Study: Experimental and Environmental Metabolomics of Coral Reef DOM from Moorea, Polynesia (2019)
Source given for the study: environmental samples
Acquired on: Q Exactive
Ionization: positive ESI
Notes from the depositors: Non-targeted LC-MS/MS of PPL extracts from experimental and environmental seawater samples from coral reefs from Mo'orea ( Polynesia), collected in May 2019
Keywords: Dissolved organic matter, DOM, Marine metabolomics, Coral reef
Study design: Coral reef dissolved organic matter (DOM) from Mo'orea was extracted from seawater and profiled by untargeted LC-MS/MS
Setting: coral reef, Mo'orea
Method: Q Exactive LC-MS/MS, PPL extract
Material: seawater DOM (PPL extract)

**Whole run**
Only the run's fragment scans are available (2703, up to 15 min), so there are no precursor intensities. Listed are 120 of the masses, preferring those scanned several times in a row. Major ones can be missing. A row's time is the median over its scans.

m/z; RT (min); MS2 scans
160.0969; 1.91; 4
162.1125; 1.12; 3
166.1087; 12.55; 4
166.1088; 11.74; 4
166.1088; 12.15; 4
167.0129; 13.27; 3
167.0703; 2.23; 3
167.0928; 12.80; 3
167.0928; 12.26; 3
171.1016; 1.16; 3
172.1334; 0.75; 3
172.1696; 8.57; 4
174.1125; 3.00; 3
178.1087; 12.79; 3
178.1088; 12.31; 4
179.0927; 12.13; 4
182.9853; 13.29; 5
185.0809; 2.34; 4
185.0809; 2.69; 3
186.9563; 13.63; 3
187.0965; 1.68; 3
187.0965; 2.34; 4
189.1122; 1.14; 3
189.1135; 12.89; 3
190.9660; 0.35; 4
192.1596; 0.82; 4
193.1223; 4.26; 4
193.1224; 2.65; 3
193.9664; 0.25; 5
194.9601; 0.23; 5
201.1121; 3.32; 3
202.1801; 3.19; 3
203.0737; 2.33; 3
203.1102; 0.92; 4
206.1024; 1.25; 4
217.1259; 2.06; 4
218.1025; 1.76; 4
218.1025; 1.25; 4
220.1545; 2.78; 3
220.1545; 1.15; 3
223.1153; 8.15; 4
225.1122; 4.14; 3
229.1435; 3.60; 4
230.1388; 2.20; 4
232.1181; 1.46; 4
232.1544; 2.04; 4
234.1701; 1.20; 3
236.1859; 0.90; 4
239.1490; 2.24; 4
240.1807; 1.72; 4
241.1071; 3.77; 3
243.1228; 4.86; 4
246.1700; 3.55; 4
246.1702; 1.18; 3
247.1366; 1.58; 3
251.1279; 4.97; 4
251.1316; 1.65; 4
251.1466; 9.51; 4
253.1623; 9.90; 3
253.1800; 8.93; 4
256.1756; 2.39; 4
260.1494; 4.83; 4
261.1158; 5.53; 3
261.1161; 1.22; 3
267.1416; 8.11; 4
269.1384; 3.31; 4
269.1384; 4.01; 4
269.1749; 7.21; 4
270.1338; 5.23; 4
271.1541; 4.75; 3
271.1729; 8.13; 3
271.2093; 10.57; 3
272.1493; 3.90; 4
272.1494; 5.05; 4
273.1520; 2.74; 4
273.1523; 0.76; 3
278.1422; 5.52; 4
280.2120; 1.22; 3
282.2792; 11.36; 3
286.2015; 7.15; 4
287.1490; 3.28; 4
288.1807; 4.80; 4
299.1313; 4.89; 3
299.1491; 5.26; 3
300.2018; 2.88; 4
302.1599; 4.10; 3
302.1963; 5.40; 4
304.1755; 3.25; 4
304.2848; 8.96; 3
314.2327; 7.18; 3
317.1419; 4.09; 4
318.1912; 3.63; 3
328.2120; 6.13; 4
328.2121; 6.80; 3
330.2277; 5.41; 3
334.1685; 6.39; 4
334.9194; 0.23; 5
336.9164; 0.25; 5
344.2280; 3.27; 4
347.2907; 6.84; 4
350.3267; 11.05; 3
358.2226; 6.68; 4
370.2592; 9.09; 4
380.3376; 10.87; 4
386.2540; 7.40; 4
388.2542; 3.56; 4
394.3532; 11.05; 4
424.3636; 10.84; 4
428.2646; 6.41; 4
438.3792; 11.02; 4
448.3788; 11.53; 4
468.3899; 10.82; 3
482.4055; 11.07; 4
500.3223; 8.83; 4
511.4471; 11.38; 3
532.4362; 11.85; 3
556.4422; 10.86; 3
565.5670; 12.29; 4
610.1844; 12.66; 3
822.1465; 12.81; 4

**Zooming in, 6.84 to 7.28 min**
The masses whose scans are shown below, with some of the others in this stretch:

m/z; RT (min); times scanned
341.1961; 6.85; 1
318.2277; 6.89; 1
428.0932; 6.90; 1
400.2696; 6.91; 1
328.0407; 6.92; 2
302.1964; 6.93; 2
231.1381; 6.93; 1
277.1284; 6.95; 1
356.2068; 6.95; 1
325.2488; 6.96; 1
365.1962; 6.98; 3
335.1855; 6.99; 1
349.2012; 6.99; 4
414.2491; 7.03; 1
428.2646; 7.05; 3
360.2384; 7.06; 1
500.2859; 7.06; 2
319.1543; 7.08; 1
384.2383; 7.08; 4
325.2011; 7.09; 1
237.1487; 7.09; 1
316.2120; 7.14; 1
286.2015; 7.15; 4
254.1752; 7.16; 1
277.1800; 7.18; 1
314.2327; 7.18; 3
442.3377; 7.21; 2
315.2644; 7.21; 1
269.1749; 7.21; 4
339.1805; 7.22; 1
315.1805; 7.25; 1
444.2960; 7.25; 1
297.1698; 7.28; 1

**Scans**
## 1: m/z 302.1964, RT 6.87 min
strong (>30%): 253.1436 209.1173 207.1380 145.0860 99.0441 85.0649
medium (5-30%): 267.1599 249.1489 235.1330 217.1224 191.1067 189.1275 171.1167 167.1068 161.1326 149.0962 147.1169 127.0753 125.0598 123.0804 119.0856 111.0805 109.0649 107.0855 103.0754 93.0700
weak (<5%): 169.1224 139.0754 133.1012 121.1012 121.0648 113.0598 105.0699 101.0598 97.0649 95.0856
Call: Composition C15H28NO5+; not identified further. (p = 1.00).
Fragment ions:
  m/z 267.1599 C15H23O4+ loss of H2O + NH3
  m/z 253.1436 C14H21O4+
  m/z 249.1489 C15H21O3+ loss of 2 H2O + NH3
  m/z 235.1330 C14H19O3+
  m/z 217.1224 C14H17O2+
  m/z 209.1173 C12H17O3+
  m/z 207.1380 C13H19O2+
  m/z 191.1067 C12H15O2+
  m/z 189.1275 C13H17O+
  m/z 171.1167 C13H15+
  m/z 169.1224 C10H17O2+
  m/z 167.1068 C10H15O2+
  m/z 161.1326 C12H17+
  m/z 147.1169 C11H15+
  m/z 145.0860 C7H13O3+
  m/z 133.1012 C10H13+
  m/z 127.0753 C7H11O2+
  m/z 125.0598 C7H9O2+
  m/z 121.0648 C8H9O+
  m/z 119.0856 C9H11+
  m/z 111.0805 C7H11O+
  m/z 109.0649 C7H9O+
  m/z 107.0855 C8H11+
  m/z 105.0699 C8H9+
  m/z 103.0754 C5H11O2+
  m/z 101.0598 C5H9O2+
  m/z 99.0441 C5H7O2+
  m/z 97.0649 C6H9O+
  m/z 95.0856 C7H11+
  m/z 93.0700 C7H9+
  m/z 85.0649 C5H9O+

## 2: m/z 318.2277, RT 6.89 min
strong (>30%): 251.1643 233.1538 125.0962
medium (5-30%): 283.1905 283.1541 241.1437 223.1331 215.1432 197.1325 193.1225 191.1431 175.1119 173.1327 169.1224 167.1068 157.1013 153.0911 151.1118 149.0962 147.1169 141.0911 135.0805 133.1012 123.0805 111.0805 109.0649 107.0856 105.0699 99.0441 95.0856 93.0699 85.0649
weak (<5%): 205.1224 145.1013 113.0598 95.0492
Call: Ion C16H32NO5+, likely [M+NH4]+ of C16H28O5; structure open. (p = 0.91).
Fragment ions:
  m/z 283.1905 C16H27O4+ loss of H2O + NH3
  m/z 251.1643 C15H23O3+
  m/z 241.1437 C13H21O4+
  m/z 233.1538 C15H21O2+
  m/z 223.1331 C13H19O3+
  m/z 215.1432 C15H19O+
  m/z 205.1224 C13H17O2+
  m/z 191.1431 C13H19O+
  m/z 173.1327 C13H17+
  m/z 169.1224 C10H17O2+
  m/z 167.1068 C10H15O2+
  m/z 157.1013 C12H13+
  m/z 153.0911 C9H13O2+
  m/z 151.1118 C10H15O+
  m/z 147.1169 C11H15+
  m/z 145.1013 C11H13+
  m/z 141.0911 C8H13O2+
  m/z 133.1012 C10H13+
  m/z 125.0962 C8H13O+
  m/z 113.0598 C6H9O2+
  m/z 111.0805 C7H11O+
  m/z 109.0649 C7H9O+
  m/z 107.0856 C8H11+
  m/z 105.0699 C8H9+
  m/z 99.0441 C5H7O2+
  m/z 95.0856 C7H11+
  m/z 95.0492 C6H7O+
  m/z 93.0699 C7H9+
  m/z 85.0649 C5H9O+

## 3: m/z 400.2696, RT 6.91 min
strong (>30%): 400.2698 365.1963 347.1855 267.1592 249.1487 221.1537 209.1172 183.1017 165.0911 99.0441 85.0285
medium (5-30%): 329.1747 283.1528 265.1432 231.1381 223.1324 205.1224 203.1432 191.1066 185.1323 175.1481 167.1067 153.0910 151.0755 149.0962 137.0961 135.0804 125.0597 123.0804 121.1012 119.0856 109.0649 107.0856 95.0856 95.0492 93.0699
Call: Ion C21H38NO6+, likely [M+NH4]+ of C21H34O6; structure open. (p = 0.92).
Fragment ions:
  m/z 400.2698 C21H38NO6+ precursor
  m/z 267.1592 C15H23O4+
  m/z 223.1324 C13H19O3+
  m/z 221.1537 C14H21O2+
  m/z 209.1172 C12H17O3+
  m/z 205.1224 C13H17O2+
  m/z 203.1432 C14H19O+
  m/z 191.1066 C12H15O2+
  m/z 185.1323 C14H17+
  m/z 183.1017 C10H15O3+
  m/z 175.1481 C13H19+
  m/z 167.1067 C10H15O2+
  m/z 165.0911 C10H13O2+
  m/z 153.0910 C9H13O2+
  m/z 151.0755 C9H11O2+
  m/z 137.0961 C9H13O+
  m/z 125.0597 C7H9O2+
  m/z 119.0856 C9H11+
  m/z 109.0649 C7H9O+
  m/z 107.0856 C8H11+
  m/z 99.0441 C5H7O2+
  m/z 95.0856 C7H11+
  m/z 95.0492 C6H7O+
  m/z 93.0699 C7H9+
  m/z 85.0285 C4H5O2+

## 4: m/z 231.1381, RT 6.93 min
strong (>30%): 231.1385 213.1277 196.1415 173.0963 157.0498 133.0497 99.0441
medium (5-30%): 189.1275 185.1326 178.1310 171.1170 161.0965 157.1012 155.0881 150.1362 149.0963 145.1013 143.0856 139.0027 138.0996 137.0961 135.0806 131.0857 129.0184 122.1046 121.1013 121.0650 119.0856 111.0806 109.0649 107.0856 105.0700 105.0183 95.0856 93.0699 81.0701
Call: Composition C15H19O2+; not identified further. (p = 0.91).
Fragment ions:
  m/z 231.1385 C15H19O2+ precursor
  m/z 213.1277 C15H17O+ loss of H2O
  m/z 189.1275 C13H17O+ loss of C2H2O
  m/z 185.1326 C14H17+ loss of CH2O2
  m/z 173.0963 C12H13O+ loss of C3H6O
  m/z 171.1170 C13H15+ loss of C2H4O2
  m/z 161.0965 C11H13O+ loss of C4H6O
  m/z 157.1012 C12H13+ loss of C3H6O2
  m/z 145.1013 C11H13+ loss of C4H6O2
  m/z 143.0856 C11H11+ loss of C4H8O2
  m/z 137.0961 C9H13O+ loss of C6H6O
  m/z 131.0857 C10H11+
  m/z 121.0650 C8H9O+
  m/z 119.0856 C9H11+
  m/z 111.0806 C7H11O+
  m/z 109.0649 C7H9O+
  m/z 107.0856 C8H11+
  m/z 105.0700 C8H9+
  m/z 99.0441 C5H7O2+
  m/z 95.0856 C7H11+
  m/z 93.0699 C7H9+
  m/z 81.0701 C6H9+

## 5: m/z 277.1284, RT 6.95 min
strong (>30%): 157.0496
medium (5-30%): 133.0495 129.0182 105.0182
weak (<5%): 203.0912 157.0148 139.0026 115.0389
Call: C12H20O7, seen as [M+H]+. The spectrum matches Triethyl citrate, C(C)OC(=O)CC(O)(CC(=O)OCC)C(=O)OCC (MSI level 2). Belongs to Organic acids and derivatives > Carboxylic acids and derivatives.
Fragment ions:
  m/z 203.0912 C9H15O5+ loss of C3H6O2
  m/z 157.0496 C7H9O4+
  m/z 133.0495 C5H9O4+
  m/z 129.0182 C5H5O4+
  m/z 115.0389 C5H7O3+
  m/z 105.0182 C3H5O4+

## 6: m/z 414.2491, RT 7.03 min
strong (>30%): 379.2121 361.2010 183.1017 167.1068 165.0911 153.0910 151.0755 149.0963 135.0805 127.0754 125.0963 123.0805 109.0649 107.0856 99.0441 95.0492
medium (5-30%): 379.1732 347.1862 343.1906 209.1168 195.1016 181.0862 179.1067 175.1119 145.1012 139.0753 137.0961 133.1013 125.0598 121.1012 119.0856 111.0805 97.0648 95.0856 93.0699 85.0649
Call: Ion C21H36NO7+, likely [M+NH4]+ of C21H32O7; structure open. (p = 0.97).
Fragment ions:
  m/z 379.2121 C21H31O6+ loss of H2O + NH3
  m/z 361.2010 C21H29O5+ loss of 2 H2O + NH3
  m/z 347.1862 C20H27O5+
  m/z 343.1906 C21H27O4+
  m/z 209.1168 C12H17O3+
  m/z 195.1016 C11H15O3+
  m/z 183.1017 C10H15O3+
  m/z 181.0862 C10H13O3+
  m/z 179.1067 C11H15O2+
  m/z 175.1119 C12H15O+
  m/z 167.1068 C10H15O2+
  m/z 165.0911 C10H13O2+
  m/z 153.0910 C9H13O2+
  m/z 151.0755 C9H11O2+
  m/z 145.1012 C11H13+
  m/z 139.0753 C8H11O2+
  m/z 137.0961 C9H13O+
  m/z 133.1013 C10H13+
  m/z 127.0754 C7H11O2+
  m/z 125.0963 C8H13O+
  m/z 125.0598 C7H9O2+
  m/z 119.0856 C9H11+
  m/z 111.0805 C7H11O+
  m/z 109.0649 C7H9O+
  m/z 107.0856 C8H11+
  m/z 99.0441 C5H7O2+
  m/z 97.0648 C6H9O+
  m/z 95.0856 C7H11+
  m/z 95.0492 C6H7O+
  m/z 93.0699 C7H9+
  m/z 85.0649 C5H9O+

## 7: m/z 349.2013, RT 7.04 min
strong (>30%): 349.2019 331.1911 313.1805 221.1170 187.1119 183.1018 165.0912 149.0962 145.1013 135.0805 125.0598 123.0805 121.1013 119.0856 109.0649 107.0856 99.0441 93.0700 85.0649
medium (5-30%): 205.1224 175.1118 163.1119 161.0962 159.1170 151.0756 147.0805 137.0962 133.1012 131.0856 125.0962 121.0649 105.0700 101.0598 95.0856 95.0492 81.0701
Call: Composition C20H29O5+; not identified further. (p = 1.00).
Fragment ions:
  m/z 349.2019 C20H29O5+ precursor
  m/z 331.1911 C20H27O4+ loss of H2O
  m/z 313.1805 C20H25O3+ loss of 2 H2O
  m/z 221.1170 C13H17O3+
  m/z 205.1224 C13H17O2+
  m/z 187.1119 C13H15O+
  m/z 183.1018 C10H15O3+
  m/z 175.1118 C12H15O+
  m/z 165.0912 C10H13O2+
  m/z 163.1119 C11H15O+
  m/z 161.0962 C11H13O+
  m/z 159.1170 C12H15+
  m/z 151.0756 C9H11O2+
  m/z 147.0805 C10H11O+
  m/z 145.1013 C11H13+
  m/z 137.0962 C9H13O+
  m/z 133.1012 C10H13+
  m/z 131.0856 C10H11+
  m/z 125.0962 C8H13O+
  m/z 125.0598 C7H9O2+
  m/z 121.0649 C8H9O+
  m/z 119.0856 C9H11+
  m/z 109.0649 C7H9O+
  m/z 107.0856 C8H11+
  m/z 105.0700 C8H9+
  m/z 101.0598 C5H9O2+
  m/z 99.0441 C5H7O2+
  m/z 95.0856 C7H11+
  m/z 95.0492 C6H7O+
  m/z 93.0700 C7H9+
  m/z 85.0649 C5H9O+
  m/z 81.0701 C6H9+

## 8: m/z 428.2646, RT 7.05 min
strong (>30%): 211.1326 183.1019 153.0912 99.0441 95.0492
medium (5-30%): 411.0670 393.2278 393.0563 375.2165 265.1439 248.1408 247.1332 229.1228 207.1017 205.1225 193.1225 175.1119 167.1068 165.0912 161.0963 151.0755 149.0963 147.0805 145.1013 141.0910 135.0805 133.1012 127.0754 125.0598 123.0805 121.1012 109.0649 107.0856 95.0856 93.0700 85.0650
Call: Ion C22H38NO7+, likely [M+NH4]+ of C22H34O7; structure open. (p = 0.97).
Fragment ions:
  m/z 393.2278 C22H33O6+ loss of H2O + NH3
  m/z 375.2165 C22H31O5+ loss of 2 H2O + NH3
  m/z 265.1439 C15H21O4+
  m/z 229.1228 C15H17O2+
  m/z 211.1326 C12H19O3+
  m/z 207.1017 C12H15O3+
  m/z 205.1225 C13H17O2+
  m/z 193.1225 C12H17O2+
  m/z 183.1019 C10H15O3+
  m/z 175.1119 C12H15O+
  m/z 167.1068 C10H15O2+
  m/z 165.0912 C10H13O2+
  m/z 161.0963 C11H13O+
  m/z 153.0912 C9H13O2+
  m/z 151.0755 C9H11O2+
  m/z 147.0805 C10H11O+
  m/z 145.1013 C11H13+
  m/z 141.0910 C8H13O2+
  m/z 133.1012 C10H13+
  m/z 127.0754 C7H11O2+
  m/z 125.0598 C7H9O2+
  m/z 109.0649 C7H9O+
  m/z 107.0856 C8H11+
  m/z 99.0441 C5H7O2+
  m/z 95.0856 C7H11+
  m/z 95.0492 C6H7O+
  m/z 93.0700 C7H9+
  m/z 85.0650 C5H9O+

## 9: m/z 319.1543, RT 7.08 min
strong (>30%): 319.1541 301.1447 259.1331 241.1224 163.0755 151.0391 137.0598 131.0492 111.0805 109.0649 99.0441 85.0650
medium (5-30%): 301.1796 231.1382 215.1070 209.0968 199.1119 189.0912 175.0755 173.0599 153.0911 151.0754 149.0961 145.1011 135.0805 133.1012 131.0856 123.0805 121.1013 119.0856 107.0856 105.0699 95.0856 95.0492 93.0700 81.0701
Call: Composition C18H23O5+; not identified further. (p = 0.99).
Fragment ions:
  m/z 319.1541 C18H23O5+ precursor
  m/z 301.1447 C18H21O4+ loss of H2O
  m/z 259.1331 C16H19O3+ loss of C2H4O2
  m/z 241.1224 C16H17O2+ loss of C2H6O3
  m/z 231.1382 C15H19O2+ loss of C3H4O3
  m/z 215.1070 C14H15O2+
  m/z 209.0968 C15H13O+
  m/z 199.1119 C14H15O+
  m/z 189.0912 C12H13O2+
  m/z 175.0755 C11H11O2+
  m/z 173.0599 C11H9O2+
  m/z 163.0755 C10H11O2+
  m/z 153.0911 C9H13O2+
  m/z 151.0754 C9H11O2+
  m/z 151.0391 C8H7O3+
  m/z 145.1011 C11H13+
  m/z 137.0598 C8H9O2+
  m/z 133.1012 C10H13+
  m/z 131.0856 C10H11+
  m/z 131.0492 C9H7O+
  m/z 119.0856 C9H11+
  m/z 111.0805 C7H11O+
  m/z 109.0649 C7H9O+
  m/z 107.0856 C8H11+
  m/z 105.0699 C8H9+
  m/z 99.0441 C5H7O2+
  m/z 95.0856 C7H11+
  m/z 95.0492 C6H7O+
  m/z 93.0700 C7H9+
  m/z 85.0650 C5H9O+
  m/z 81.0701 C6H9+

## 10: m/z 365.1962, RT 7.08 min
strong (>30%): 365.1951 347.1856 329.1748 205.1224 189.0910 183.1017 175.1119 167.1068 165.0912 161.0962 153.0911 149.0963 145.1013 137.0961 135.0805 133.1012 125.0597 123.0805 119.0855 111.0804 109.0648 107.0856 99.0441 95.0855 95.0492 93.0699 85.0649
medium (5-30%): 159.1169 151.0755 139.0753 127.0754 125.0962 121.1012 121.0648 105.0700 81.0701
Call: Composition C20H29O6+; not identified further. (p = 1.00).
Fragment ions:
  m/z 365.1951 C20H29O6+ precursor
  m/z 347.1856 C20H27O5+ loss of H2O
  m/z 329.1748 C20H25O4+ loss of 2 H2O
  m/z 205.1224 C13H17O2+
  m/z 189.0910 C12H13O2+
  m/z 183.1017 C10H15O3+
  m/z 175.1119 C12H15O+
  m/z 167.1068 C10H15O2+
  m/z 165.0912 C10H13O2+
  m/z 161.0962 C11H13O+
  m/z 159.1169 C12H15+
  m/z 153.0911 C9H13O2+
  m/z 151.0755 C9H11O2+
  m/z 145.1013 C11H13+
  m/z 139.0753 C8H11O2+
  m/z 137.0961 C9H13O+
  m/z 133.1012 C10H13+
  m/z 127.0754 C7H11O2+
  m/z 125.0962 C8H13O+
  m/z 125.0597 C7H9O2+
  m/z 121.0648 C8H9O+
  m/z 119.0855 C9H11+
  m/z 111.0804 C7H11O+
  m/z 109.0648 C7H9O+
  m/z 107.0856 C8H11+
  m/z 105.0700 C8H9+
  m/z 99.0441 C5H7O2+
  m/z 95.0855 C7H11+
  m/z 95.0492 C6H7O+
  m/z 93.0699 C7H9+
  m/z 85.0649 C5H9O+
  m/z 81.0701 C6H9+

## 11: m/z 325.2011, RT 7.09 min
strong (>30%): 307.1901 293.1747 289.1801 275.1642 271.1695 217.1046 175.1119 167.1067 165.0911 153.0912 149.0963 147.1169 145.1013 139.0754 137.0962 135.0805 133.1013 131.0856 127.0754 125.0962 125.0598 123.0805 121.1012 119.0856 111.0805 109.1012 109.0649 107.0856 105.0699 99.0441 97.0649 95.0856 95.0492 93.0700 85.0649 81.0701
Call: Composition C18H29O5+; not identified further. (p = 0.97).
Fragment ions:
  m/z 307.1901 C18H27O4+ loss of H2O
  m/z 293.1747 C17H25O4+ loss of CH4O
  m/z 289.1801 C18H25O3+ loss of 2 H2O
  m/z 275.1642 C17H23O3+
  m/z 271.1695 C18H23O2+ loss of 3 H2O
  m/z 175.1119 C12H15O+
  m/z 167.1067 C10H15O2+
  m/z 165.0911 C10H13O2+
  m/z 153.0912 C9H13O2+
  m/z 147.1169 C11H15+
  m/z 145.1013 C11H13+
  m/z 139.0754 C8H11O2+
  m/z 137.0962 C9H13O+
  m/z 133.1013 C10H13+
  m/z 131.0856 C10H11+
  m/z 127.0754 C7H11O2+
  m/z 125.0962 C8H13O+
  m/z 125.0598 C7H9O2+
  m/z 119.0856 C9H11+
  m/z 111.0805 C7H11O+
  m/z 109.1012 C8H13+
  m/z 109.0649 C7H9O+
  m/z 107.0856 C8H11+
  m/z 105.0699 C8H9+
  m/z 99.0441 C5H7O2+
  m/z 97.0649 C6H9O+
  m/z 95.0856 C7H11+
  m/z 95.0492 C6H7O+
  m/z 93.0700 C7H9+
  m/z 85.0649 C5H9O+
  m/z 81.0701 C6H9+

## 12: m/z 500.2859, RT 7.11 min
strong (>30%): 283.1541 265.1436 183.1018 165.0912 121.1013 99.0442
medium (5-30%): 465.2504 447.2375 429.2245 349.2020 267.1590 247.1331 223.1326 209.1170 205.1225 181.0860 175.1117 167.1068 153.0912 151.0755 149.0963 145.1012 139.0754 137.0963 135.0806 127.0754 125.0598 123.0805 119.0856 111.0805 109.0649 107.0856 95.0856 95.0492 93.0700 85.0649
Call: Ion C25H42NO9+, likely [M+NH4]+ of C25H38O9; structure open. (p = 0.91).
Fragment ions:
  m/z 447.2375 C25H35O7+ loss of 2 H2O + NH3
  m/z 349.2020 C20H29O5+
  m/z 283.1541 C15H23O5+
  m/z 267.1590 C15H23O4+
  m/z 265.1436 C15H21O4+
  m/z 247.1331 C15H19O3+
  m/z 223.1326 C13H19O3+
  m/z 209.1170 C12H17O3+
  m/z 205.1225 C13H17O2+
  m/z 183.1018 C10H15O3+
  m/z 181.0860 C10H13O3+
  m/z 175.1117 C12H15O+
  m/z 167.1068 C10H15O2+
  m/z 165.0912 C10H13O2+
  m/z 153.0912 C9H13O2+
  m/z 151.0755 C9H11O2+
  m/z 145.1012 C11H13+
  m/z 139.0754 C8H11O2+
  m/z 137.0963 C9H13O+
  m/z 127.0754 C7H11O2+
  m/z 125.0598 C7H9O2+
  m/z 119.0856 C9H11+
  m/z 111.0805 C7H11O+
  m/z 109.0649 C7H9O+
  m/z 107.0856 C8H11+
  m/z 99.0442 C5H7O2+
  m/z 95.0856 C7H11+
  m/z 95.0492 C6H7O+
  m/z 93.0700 C7H9+
  m/z 85.0649 C5H9O+

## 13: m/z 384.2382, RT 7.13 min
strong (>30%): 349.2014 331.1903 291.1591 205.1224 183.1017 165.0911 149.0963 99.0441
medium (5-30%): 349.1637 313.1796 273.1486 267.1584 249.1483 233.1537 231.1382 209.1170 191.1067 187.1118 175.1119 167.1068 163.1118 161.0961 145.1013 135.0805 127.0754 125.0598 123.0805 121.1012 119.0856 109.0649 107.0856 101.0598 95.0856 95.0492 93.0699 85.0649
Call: Ion C20H34NO6+, likely [M+NH4]+ of C20H30O6; structure open. (p = 0.96).
Fragment ions:
  m/z 349.2014 C20H29O5+ loss of H2O + NH3
  m/z 331.1903 C20H27O4+ loss of 2 H2O + NH3
  m/z 313.1796 C20H25O3+
  m/z 291.1591 C17H23O4+
  m/z 273.1486 C17H21O3+
  m/z 267.1584 C15H23O4+
  m/z 249.1483 C15H21O3+
  m/z 233.1537 C15H21O2+
  m/z 209.1170 C12H17O3+
  m/z 205.1224 C13H17O2+
  m/z 191.1067 C12H15O2+
  m/z 187.1118 C13H15O+
  m/z 183.1017 C10H15O3+
  m/z 175.1119 C12H15O+
  m/z 167.1068 C10H15O2+
  m/z 165.0911 C10H13O2+
  m/z 163.1118 C11H15O+
  m/z 161.0961 C11H13O+
  m/z 145.1013 C11H13+
  m/z 127.0754 C7H11O2+
  m/z 125.0598 C7H9O2+
  m/z 119.0856 C9H11+
  m/z 109.0649 C7H9O+
  m/z 107.0856 C8H11+
  m/z 101.0598 C5H9O2+
  m/z 99.0441 C5H7O2+
  m/z 95.0856 C7H11+
  m/z 95.0492 C6H7O+
  m/z 93.0699 C7H9+
  m/z 85.0649 C5H9O+

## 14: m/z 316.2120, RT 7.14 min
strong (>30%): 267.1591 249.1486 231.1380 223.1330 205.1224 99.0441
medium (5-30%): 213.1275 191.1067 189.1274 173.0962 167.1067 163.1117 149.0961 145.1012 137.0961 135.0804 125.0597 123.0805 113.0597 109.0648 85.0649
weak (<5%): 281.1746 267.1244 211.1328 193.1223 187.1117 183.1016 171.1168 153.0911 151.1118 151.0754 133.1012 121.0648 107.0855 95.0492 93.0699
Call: Ion C16H30NO5+, likely [M+NH4]+ of C16H26O5; structure open. (p = 0.98).
Fragment ions:
  m/z 281.1746 C16H25O4+ loss of H2O + NH3
  m/z 267.1591 C15H23O4+
  m/z 249.1486 C15H21O3+
  m/z 231.1380 C15H19O2+
  m/z 223.1330 C13H19O3+
  m/z 213.1275 C15H17O+
  m/z 211.1328 C12H19O3+
  m/z 205.1224 C13H17O2+
  m/z 189.1274 C13H17O+
  m/z 187.1117 C13H15O+
  m/z 173.0962 C12H13O+
  m/z 167.1067 C10H15O2+
  m/z 163.1117 C11H15O+
  m/z 153.0911 C9H13O2+
  m/z 151.1118 C10H15O+
  m/z 151.0754 C9H11O2+
  m/z 145.1012 C11H13+
  m/z 137.0961 C9H13O+
  m/z 133.1012 C10H13+
  m/z 125.0597 C7H9O2+
  m/z 121.0648 C8H9O+
  m/z 113.0597 C6H9O2+
  m/z 109.0648 C7H9O+
  m/z 107.0855 C8H11+
  m/z 99.0441 C5H7O2+
  m/z 85.0649 C5H9O+

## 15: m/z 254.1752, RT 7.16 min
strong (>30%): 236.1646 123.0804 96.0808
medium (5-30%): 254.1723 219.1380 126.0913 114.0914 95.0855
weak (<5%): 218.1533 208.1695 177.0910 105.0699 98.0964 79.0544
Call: Composition C14H24NO3+; not identified further. (p = 1.00).
Fragment ions:
  m/z 254.1723 C14H24NO3+ precursor
  m/z 236.1646 C14H22NO2+ loss of H2O
  m/z 219.1380 C14H19O2+ loss of H2O + NH3
  m/z 126.0913 C7H12NO+
  m/z 114.0914 C6H12NO+
  m/z 98.0964 C6H12N+
  m/z 96.0808 C6H10N+
  m/z 95.0855 C7H11+

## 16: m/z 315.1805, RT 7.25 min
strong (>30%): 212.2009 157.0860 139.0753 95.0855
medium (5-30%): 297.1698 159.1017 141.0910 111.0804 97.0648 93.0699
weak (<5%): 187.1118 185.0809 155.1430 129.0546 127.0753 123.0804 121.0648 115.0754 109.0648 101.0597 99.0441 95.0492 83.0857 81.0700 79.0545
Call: Ion C16H27O6+, likely [M+H]+ of C16H26O6; structure open. (p = 0.95).
Fragment ions:
  m/z 297.1698 C16H25O5+ loss of H2O
  m/z 159.1017 C8H15O3+
  m/z 157.0860 C8H13O3+
  m/z 141.0910 C8H13O2+
  m/z 139.0753 C8H11O2+
  m/z 129.0546 C6H9O3+
  m/z 121.0648 C8H9O+
  m/z 115.0754 C6H11O2+
  m/z 111.0804 C7H11O+
  m/z 101.0597 C5H9O2+
  m/z 97.0648 C6H9O+
  m/z 95.0855 C7H11+
  m/z 93.0699 C7H9+

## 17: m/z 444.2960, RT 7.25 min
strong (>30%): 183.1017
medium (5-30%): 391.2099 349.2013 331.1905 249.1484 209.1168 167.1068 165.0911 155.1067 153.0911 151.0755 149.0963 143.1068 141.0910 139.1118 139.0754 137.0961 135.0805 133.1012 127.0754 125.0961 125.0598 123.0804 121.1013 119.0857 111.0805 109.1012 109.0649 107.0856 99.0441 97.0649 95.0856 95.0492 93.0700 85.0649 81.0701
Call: Ion C23H42NO7+, likely [M+NH4]+ of C23H38O7; structure open. (p = 0.90).
Fragment ions:
  m/z 349.2013 C20H29O5+
  m/z 331.1905 C20H27O4+
  m/z 209.1168 C12H17O3+
  m/z 183.1017 C10H15O3+
  m/z 167.1068 C10H15O2+
  m/z 165.0911 C10H13O2+
  m/z 155.1067 C9H15O2+
  m/z 153.0911 C9H13O2+
  m/z 151.0755 C9H11O2+
  m/z 143.1068 C8H15O2+
  m/z 141.0910 C8H13O2+
  m/z 139.1118 C9H15O+
  m/z 139.0754 C8H11O2+
  m/z 137.0961 C9H13O+
  m/z 133.1012 C10H13+
  m/z 127.0754 C7H11O2+
  m/z 125.0961 C8H13O+
  m/z 125.0598 C7H9O2+
  m/z 119.0857 C9H11+
  m/z 111.0805 C7H11O+
  m/z 109.1012 C8H13+
  m/z 109.0649 C7H9O+
  m/z 107.0856 C8H11+
  m/z 99.0441 C5H7O2+
  m/z 97.0649 C6H9O+
  m/z 95.0856 C7H11+
  m/z 95.0492 C6H7O+
  m/z 93.0700 C7H9+
  m/z 85.0649 C5H9O+
  m/z 81.0701 C6H9+

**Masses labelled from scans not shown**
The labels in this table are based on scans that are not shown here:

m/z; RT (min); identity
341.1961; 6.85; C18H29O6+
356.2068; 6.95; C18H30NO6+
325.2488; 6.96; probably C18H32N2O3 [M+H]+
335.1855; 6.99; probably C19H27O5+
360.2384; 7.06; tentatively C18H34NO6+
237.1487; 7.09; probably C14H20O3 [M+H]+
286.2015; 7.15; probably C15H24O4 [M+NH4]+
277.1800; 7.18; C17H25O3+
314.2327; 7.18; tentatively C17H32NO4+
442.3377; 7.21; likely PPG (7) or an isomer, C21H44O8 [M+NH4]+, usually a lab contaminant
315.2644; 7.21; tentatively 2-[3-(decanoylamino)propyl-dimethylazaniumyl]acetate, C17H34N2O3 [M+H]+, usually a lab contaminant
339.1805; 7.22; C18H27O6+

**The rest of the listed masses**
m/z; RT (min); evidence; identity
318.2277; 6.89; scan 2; probably C16H28O5 [M+NH4]+
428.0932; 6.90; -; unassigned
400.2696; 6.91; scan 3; probably C21H34O6 [M+NH4]+
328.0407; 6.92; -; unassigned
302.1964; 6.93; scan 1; C15H28NO5+
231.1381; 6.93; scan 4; C15H19O2+
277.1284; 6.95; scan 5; putatively Triethyl citrate, C12H20O7 [M+H]+, usually a lab contaminant
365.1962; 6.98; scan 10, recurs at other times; C20H29O6+ (perhaps background, or a peak's tail)
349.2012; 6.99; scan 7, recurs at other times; C20H29O5+ (perhaps background, or a peak's tail)
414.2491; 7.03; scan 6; probably C21H32O7 [M+NH4]+
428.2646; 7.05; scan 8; probably C22H34O7 [M+NH4]+
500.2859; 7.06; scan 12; probably C25H38O9 [M+NH4]+
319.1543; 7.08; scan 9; C18H23O5+
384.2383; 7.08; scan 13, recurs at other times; probably C20H30O6 [M+NH4]+ (perhaps background, or a peak's tail)
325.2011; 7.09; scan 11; C18H29O5+
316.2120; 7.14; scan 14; probably C16H26O5 [M+NH4]+
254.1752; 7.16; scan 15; C14H24NO3+
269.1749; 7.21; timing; probably [M+H]+ of the molecule that gives 286.2015 (C15H24O4)
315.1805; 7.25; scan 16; probably C16H26O6 [M+H]+
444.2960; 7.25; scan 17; probably C23H38O7 [M+NH4]+
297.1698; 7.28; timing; probably [M+H-H2O]+ of the molecule that gives 315.1805 (C16H26O6)

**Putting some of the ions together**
- At 7.15 min, 2 masses probably come from one molecule, C15H24O4: 286.2015 [M+NH4]+ and 269.1749 [M+H]+.
- At 7.25 min, 2 masses probably come from one molecule, C16H26O6: 315.1805 [M+H]+ and 297.1698 [M+H-H2O]+.